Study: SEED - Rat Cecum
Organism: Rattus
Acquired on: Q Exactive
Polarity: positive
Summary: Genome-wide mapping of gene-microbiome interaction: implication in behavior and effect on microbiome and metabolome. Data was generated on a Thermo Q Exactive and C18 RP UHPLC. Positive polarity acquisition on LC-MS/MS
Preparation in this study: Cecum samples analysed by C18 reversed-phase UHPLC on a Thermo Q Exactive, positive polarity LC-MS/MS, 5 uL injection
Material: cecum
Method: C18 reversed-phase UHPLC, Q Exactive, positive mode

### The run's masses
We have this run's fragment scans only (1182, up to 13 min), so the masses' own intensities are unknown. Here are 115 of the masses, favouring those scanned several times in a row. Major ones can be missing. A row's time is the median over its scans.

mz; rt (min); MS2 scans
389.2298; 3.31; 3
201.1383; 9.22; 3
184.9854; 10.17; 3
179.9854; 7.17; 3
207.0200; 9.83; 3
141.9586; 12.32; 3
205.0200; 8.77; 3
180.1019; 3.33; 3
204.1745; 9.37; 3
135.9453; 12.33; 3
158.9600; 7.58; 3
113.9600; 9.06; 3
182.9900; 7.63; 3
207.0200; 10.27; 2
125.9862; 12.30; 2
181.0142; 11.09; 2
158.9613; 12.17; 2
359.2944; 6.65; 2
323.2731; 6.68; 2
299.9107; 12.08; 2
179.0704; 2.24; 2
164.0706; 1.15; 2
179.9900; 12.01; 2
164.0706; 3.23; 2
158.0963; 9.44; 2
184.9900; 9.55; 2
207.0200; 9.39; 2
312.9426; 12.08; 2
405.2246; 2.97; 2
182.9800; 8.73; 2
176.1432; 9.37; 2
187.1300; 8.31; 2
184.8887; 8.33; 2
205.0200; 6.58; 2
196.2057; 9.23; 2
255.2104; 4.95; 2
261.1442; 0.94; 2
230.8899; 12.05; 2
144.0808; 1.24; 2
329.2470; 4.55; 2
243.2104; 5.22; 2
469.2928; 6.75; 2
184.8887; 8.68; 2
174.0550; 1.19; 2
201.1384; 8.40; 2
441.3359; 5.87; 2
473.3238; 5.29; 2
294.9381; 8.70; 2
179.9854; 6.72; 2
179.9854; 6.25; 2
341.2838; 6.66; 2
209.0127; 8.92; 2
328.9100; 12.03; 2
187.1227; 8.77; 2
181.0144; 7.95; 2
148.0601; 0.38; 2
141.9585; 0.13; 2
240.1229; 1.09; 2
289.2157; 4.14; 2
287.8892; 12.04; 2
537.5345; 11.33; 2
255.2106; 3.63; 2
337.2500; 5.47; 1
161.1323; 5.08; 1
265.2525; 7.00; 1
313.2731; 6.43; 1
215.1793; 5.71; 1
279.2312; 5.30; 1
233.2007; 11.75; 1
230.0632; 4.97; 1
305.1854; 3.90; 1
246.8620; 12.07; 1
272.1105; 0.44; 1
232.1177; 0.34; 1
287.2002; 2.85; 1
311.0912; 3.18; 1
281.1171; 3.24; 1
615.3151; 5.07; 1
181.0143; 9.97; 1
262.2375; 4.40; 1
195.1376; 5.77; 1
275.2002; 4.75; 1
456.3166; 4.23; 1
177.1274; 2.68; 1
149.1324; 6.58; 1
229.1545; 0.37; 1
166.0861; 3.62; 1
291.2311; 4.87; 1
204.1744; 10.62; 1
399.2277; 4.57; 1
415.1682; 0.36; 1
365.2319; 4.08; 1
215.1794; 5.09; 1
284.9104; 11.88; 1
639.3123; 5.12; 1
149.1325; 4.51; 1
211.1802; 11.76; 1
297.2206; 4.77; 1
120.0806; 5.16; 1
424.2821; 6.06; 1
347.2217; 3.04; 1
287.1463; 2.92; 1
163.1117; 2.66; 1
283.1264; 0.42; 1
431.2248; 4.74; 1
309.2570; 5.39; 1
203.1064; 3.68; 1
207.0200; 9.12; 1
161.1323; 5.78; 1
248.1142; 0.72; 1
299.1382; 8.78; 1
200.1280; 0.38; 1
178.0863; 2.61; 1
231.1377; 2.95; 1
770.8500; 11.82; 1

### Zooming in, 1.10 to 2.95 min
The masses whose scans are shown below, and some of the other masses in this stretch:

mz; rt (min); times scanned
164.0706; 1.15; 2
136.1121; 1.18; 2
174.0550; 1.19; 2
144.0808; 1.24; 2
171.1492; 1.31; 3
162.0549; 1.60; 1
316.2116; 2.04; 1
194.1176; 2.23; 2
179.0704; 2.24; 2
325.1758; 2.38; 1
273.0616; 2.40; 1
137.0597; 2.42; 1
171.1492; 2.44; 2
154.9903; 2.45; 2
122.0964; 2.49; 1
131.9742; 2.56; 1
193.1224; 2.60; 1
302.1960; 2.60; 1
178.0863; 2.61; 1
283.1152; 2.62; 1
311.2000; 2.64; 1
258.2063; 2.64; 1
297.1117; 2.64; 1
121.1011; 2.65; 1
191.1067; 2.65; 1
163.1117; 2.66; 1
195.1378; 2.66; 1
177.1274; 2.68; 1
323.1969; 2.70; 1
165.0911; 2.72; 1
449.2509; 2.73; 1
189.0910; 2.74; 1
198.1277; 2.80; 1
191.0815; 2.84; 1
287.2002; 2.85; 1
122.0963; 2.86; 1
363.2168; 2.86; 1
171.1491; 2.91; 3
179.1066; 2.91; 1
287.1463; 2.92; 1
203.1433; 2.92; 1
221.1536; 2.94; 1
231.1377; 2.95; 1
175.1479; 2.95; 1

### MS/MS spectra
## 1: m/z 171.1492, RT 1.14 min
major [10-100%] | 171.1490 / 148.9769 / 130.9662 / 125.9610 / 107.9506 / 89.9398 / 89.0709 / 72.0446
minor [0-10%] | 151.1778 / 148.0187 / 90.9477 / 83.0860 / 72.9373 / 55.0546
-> Best ion formula, uncertain: C9H19N2O+. Much of the strong signal is not assigned to this ion.

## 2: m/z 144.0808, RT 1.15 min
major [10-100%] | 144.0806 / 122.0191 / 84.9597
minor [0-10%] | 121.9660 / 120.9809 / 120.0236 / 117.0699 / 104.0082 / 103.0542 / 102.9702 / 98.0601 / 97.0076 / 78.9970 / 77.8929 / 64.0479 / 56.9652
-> Reads as inorganic or metal-containing ion. This scan alone may not settle the call.

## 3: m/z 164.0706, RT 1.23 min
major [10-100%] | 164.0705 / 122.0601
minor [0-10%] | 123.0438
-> Likely formula C9H9NO2 ([M+H]+, ion C9H10NO2+). This scan alone may not settle the call.
Candidates for C9H9NO2 [M+H]+, with the chance of each:
  o-nitrosopropiophenone, CCC(=O)c1ccccc1N=O: 10%
  2-methyl-5,7-dihydro-1,3-benzoxazin-6-one, CC1=NC=C2CC(=O)CC=C2O1: 7%
  5,5a-dihydro-2H-1,5-benzoxazepin-6-one, O=C1C=CC=C2OCC=CNC12: 7%
  something else: 76%
Annotated peaks:
  164.0705: C9H10NO2+ precursor
  123.0438: C7H7O2+ (loss of C2H3N)
  122.0601: C7H8NO+ (loss of C2H2O)

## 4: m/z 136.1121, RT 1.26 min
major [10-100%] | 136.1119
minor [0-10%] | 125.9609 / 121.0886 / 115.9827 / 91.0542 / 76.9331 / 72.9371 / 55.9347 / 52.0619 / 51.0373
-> The ion is C9H14N+.

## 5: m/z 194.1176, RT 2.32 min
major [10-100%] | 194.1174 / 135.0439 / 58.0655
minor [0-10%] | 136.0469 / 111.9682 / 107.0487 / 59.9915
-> [M]+ of C11H16NO2; best candidate, uncertain: (4-carboxyphenyl)methyl-trimethylazanium, C[N+](C)(C)Cc1ccc(C(=O)O)cc1.
Candidates for C11H16NO2 [M]+, with the chance of each:
  (4-carboxyphenyl)methyl-trimethylazanium, C[N+](C)(C)Cc1ccc(C(=O)O)cc1: 58%
  (3-carboxyphenyl)methyl-trimethylazanium, C[N+](C)(C)Cc1cccc(C(=O)O)c1: 6%
  something else: 36%
Annotated peaks:
  194.1174: C11H16NO2+ precursor
  135.0439: C8H7O2+ (loss of C3H9N)
  58.0655: C3H8N+ (loss of C8H8O2)

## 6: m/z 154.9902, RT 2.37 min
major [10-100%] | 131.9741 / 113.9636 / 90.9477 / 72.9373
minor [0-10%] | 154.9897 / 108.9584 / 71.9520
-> Reads as inorganic or metal-containing ion.

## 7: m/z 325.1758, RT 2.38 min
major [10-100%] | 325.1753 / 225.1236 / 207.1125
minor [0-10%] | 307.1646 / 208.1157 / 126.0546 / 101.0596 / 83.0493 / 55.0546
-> Best ion formula, uncertain: C16H25N2O5+. This scan alone may not settle the call.
Annotated peaks:
  325.1753: C16H25N2O5+ precursor
  307.1646: C16H23N2O4+ (loss of H2O)
  225.1236: C11H17N2O3+ (loss of C5H8O2)
  207.1125: C11H15N2O2+ (loss of C5H10O3)
  126.0546: C6H8NO2+ (loss of C10H17NO3)
  101.0596: C5H9O2+
  83.0493: C5H7O+
  55.0546: C4H7+

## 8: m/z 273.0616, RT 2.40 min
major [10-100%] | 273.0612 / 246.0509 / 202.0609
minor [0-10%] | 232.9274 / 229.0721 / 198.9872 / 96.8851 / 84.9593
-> Best ion formula, uncertain: C12H9N4O4+. This scan alone may not settle the call.
Candidates for C12H8N4O4 [M+H]+, with the chance of each:
  5-methyl-[1,3]benzodioxolo[5,6-g]pteridine-7,9-dione, Cn1c2nc(=O)[nH]c(=O)c-2nc2cc3c(cc21)OCO3: 10%
  something else: 90%
Annotated peaks:
  273.0612: C12H9N4O4+ precursor
  246.0509: C11H8N3O4+ (loss of HCN)
  229.0721: C11H9N4O2+ (loss of CO2)
  202.0609: C10H8N3O2+ (loss of C2HNO2)

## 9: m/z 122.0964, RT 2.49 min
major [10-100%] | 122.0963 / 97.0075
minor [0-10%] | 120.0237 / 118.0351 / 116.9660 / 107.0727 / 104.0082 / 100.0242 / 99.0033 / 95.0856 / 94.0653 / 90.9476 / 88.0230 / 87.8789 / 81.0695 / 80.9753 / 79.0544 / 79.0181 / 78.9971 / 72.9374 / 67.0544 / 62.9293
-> Best ion formula, uncertain: C8H12N+.

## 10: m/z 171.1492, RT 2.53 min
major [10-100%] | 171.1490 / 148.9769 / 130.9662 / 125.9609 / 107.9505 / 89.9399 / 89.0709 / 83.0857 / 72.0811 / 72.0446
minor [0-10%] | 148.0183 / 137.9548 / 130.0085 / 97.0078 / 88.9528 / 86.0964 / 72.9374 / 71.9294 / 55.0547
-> Best ion formula, uncertain: C9H19N2O+.

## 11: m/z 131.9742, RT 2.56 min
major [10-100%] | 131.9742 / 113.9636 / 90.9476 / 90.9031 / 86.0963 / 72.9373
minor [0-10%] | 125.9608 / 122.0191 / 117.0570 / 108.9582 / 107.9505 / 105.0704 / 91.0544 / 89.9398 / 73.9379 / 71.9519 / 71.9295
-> Reads as inorganic or metal-containing ion.

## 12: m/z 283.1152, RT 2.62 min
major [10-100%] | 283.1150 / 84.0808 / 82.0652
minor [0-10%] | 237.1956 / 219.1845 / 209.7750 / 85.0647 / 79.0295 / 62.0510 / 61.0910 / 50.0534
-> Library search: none. Formula: undetermined. Fragments with one fitting formula: 85.0647 C5H9O+, 84.0808 C5H10N+, 82.0652 C5H8N+, 79.0295 C4H3N2+. Commonly read as 84.0808 (lysine or pipecolate immonium), though other structures fit.

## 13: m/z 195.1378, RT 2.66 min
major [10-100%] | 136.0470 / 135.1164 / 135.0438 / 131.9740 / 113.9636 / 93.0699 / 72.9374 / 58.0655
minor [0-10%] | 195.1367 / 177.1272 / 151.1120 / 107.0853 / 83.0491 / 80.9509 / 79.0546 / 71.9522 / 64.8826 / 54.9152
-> Likely formula C12H18O2 ([M+H]+, ion C12H19O2+). Much of the strong signal is not assigned to this ion.

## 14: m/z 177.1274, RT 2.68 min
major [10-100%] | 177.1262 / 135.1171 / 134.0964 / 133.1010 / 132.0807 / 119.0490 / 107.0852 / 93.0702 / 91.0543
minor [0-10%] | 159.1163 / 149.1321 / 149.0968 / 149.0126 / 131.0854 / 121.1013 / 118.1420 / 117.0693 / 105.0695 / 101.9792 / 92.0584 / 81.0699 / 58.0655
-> The ion is C12H17O+.
Candidates, with the chance of each:
  5-(cyclohexen-1-yl)-3-methylpenta-2,4-dienal, CC(C=CC1=CCCCC1)=CC=O as [M+H]+: 8%
  Dihydrojasmonic Acid, CCCCCC1C(=O)CCC1CC(=O)O as [M+H-2H2O]+: 5%
  spiro[5.6]dodeca-8,11-dien-5-one, O=C1CCCCC12C=CCC=CC2 as [M+H]+: 4%
  something else: 83%
Annotated peaks:
  177.1262: C12H17O+ precursor
  159.1163: C12H15+ (loss of H2O)
  149.1321: C11H17+ (loss of CO)
  149.0968: C10H13O+ (loss of C2H4)
  135.1171: C10H15+ (loss of C2H2O)
  133.1010: C10H13+ (loss of C2H4O)
  131.0854: C10H11+ (loss of C2H6O)
  121.1013: C9H13+ (loss of C3H4O)
  119.0490: C8H7O+ (loss of C4H10)
  117.0693: C9H9+ (loss of C3H8O)
  107.0852: C8H11+ (loss of C4H6O)
  105.0695: C8H9+ (loss of C4H8O)
  93.0702: C7H9+ (loss of C5H8O)
  91.0543: C7H7+ (loss of C5H10O)
  81.0699: C6H9+ (loss of C6H8O)

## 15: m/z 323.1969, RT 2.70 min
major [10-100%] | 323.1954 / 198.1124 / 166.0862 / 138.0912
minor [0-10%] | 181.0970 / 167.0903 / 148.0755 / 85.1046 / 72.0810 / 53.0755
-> Best ion formula, uncertain: C17H27N2O4+. This scan alone may not settle the call.
Annotated peaks:
  323.1954: C17H27N2O4+ precursor
  198.1124: C10H16NO3+ (loss of C7H11NO)
  181.0970: C9H13N2O2+ (loss of C8H14O2)
  166.0862: C9H12NO2+ (loss of C8H15NO2)
  148.0755: C9H10NO+ (loss of C8H17NO3)
  138.0912: C8H12NO+ (loss of C9H15NO3)
  72.0810: C4H10N+

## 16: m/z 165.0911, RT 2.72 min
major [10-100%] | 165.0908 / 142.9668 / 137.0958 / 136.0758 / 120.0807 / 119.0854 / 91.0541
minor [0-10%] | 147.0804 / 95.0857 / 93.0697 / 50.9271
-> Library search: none. Formula: undetermined. Precursor loses CO to 137.0958, CH2O2 to 119.0854. Fragments with one fitting formula: 137.0958 C9H13O+, 136.0758 C8H10NO+, 120.0807 C8H10N+, 119.0854 C9H11+, 95.0857 C7H11+, 93.0697 C7H9+, 91.0541 C7H7+. Commonly read as 136.0758 (tyrosine immonium), 120.0807 (phenylalanine immonium), 91.0541 (benzyl or tropylium), though other structures fit.

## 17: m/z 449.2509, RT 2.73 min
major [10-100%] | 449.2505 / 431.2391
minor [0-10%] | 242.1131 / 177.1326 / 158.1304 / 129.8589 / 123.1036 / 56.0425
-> The ion is C23H38NaO7+. This scan alone may not settle the call.
Annotated peaks:
  449.2505: C23H38NaO7+ precursor
  431.2391: C23H36NaO6+ (loss of H2O)

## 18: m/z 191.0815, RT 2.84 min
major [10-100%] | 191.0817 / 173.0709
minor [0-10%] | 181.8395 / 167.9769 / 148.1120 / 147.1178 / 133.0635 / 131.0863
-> The ion is C10H11N2O2+. This scan alone may not settle the call.

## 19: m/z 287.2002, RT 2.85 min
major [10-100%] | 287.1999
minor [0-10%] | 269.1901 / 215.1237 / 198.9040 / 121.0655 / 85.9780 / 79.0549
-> Likely formula C19H26O2 ([M+H]+, ion C19H27O2+).
Candidates for C19H26O2 [M+H]+, with the chance of each:
  1 androstenedione, CC12CCC3C(CCC4CC(=O)C=CC43C)C1CCC2=O: 28%
  androst-5-ene-3,17-dione, CC12CCC3C(CC=C4CC(=O)CCC43C)C1CCC2=O: 5%
  CC1(C)CC=C(CCC2OCc3ccccc3CO2)CC1: 4%
  something else: 63%
Annotated peaks:
  287.1999: C19H27O2+ precursor
  269.1901: C19H25O+ (loss of H2O)
  121.0655: C8H9O+ (loss of C11H18O)
  79.0549: C6H7+

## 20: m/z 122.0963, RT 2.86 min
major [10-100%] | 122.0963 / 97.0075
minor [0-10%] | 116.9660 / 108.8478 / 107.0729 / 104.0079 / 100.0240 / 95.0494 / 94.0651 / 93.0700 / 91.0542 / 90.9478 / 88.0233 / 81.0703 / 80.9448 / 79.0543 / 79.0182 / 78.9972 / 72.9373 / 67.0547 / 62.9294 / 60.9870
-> The ion is C8H12N+. This scan alone may not settle the call.

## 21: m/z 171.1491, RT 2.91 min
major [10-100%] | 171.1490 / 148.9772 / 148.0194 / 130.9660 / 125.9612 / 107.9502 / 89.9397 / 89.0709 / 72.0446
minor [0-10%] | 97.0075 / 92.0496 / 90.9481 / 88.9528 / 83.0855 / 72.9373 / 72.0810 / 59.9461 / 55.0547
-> Best ion formula, uncertain: C9H19N2O+.

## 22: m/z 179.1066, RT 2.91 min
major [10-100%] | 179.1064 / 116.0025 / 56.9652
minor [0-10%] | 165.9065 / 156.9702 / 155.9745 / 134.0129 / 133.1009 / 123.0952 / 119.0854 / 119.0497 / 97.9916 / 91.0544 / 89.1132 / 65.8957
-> The ion is C11H15O2+. This scan alone may not settle the call.

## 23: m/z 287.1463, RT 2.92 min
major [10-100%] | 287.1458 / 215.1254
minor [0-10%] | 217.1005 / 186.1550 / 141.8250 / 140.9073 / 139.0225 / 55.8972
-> Best ion formula, uncertain: C12H24NaO6+.
Annotated peaks:
  287.1458: C12H24NaO6+ precursor
  215.1254: C9H20NaO4+ (loss of C3H4O2)

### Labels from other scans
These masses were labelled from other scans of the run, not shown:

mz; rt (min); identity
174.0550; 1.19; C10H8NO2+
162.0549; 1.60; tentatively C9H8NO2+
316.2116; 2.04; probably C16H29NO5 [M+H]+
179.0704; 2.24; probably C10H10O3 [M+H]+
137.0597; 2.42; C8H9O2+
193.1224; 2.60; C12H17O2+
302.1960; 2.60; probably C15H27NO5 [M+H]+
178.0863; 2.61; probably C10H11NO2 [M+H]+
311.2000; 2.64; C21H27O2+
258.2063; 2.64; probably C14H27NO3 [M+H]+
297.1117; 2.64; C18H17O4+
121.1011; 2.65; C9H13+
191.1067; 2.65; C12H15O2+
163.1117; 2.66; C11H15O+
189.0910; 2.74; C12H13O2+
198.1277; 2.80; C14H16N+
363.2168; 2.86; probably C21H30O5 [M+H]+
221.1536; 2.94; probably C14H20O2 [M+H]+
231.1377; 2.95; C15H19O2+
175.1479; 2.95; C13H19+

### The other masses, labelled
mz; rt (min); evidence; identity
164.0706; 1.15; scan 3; probably C9H9NO2 [M+H]+
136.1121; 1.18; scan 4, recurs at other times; probably C9H14N+ (perhaps background, or a peak's tail)
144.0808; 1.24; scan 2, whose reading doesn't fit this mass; unknown
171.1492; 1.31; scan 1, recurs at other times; tentatively C9H19N2O+ (the spectrum may be mixed) (perhaps background, or a peak's tail)
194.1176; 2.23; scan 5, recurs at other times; tentatively (4-carboxyphenyl)methyl-trimethylazanium, C11H16NO2 [M]+, usually a lab contaminant (perhaps background, or a peak's tail)
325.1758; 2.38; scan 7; tentatively C16H25N2O5+
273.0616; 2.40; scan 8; tentatively C12H9N4O4+
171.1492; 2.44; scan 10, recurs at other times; tentatively C9H19N2O+ (perhaps background, or a peak's tail)
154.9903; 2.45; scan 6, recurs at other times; probably an inorganic or metal-containing ion (perhaps background, or a peak's tail)
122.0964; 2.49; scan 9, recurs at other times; tentatively C8H12N+ (perhaps background, or a peak's tail)
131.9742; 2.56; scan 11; probably an inorganic or metal-containing ion
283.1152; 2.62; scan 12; unknown
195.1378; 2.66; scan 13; probably C12H18O2 [M+H]+ (the spectrum may be mixed)
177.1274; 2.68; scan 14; C12H17O+
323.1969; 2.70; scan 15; tentatively C17H27N2O4+
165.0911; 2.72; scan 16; unknown
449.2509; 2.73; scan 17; probably C23H38NaO7+
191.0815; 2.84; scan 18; probably C10H11N2O2+
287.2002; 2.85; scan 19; probably C19H26O2 [M+H]+
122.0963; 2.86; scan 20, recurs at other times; probably C8H12N+ (perhaps background, or a peak's tail)
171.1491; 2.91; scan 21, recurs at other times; tentatively C9H19N2O+ (perhaps background, or a peak's tail)
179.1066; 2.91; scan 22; probably C11H15O2+
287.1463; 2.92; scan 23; tentatively C12H24NaO6+
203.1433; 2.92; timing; probably [M+H-H2O]+ of the molecule that gives 221.1536 (C14H20O2)

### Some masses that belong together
- At 2.94 min, 2 masses probably come from one molecule, C14H20O2: 221.1536 [M+H]+ and 203.1433 [M+H-H2O]+.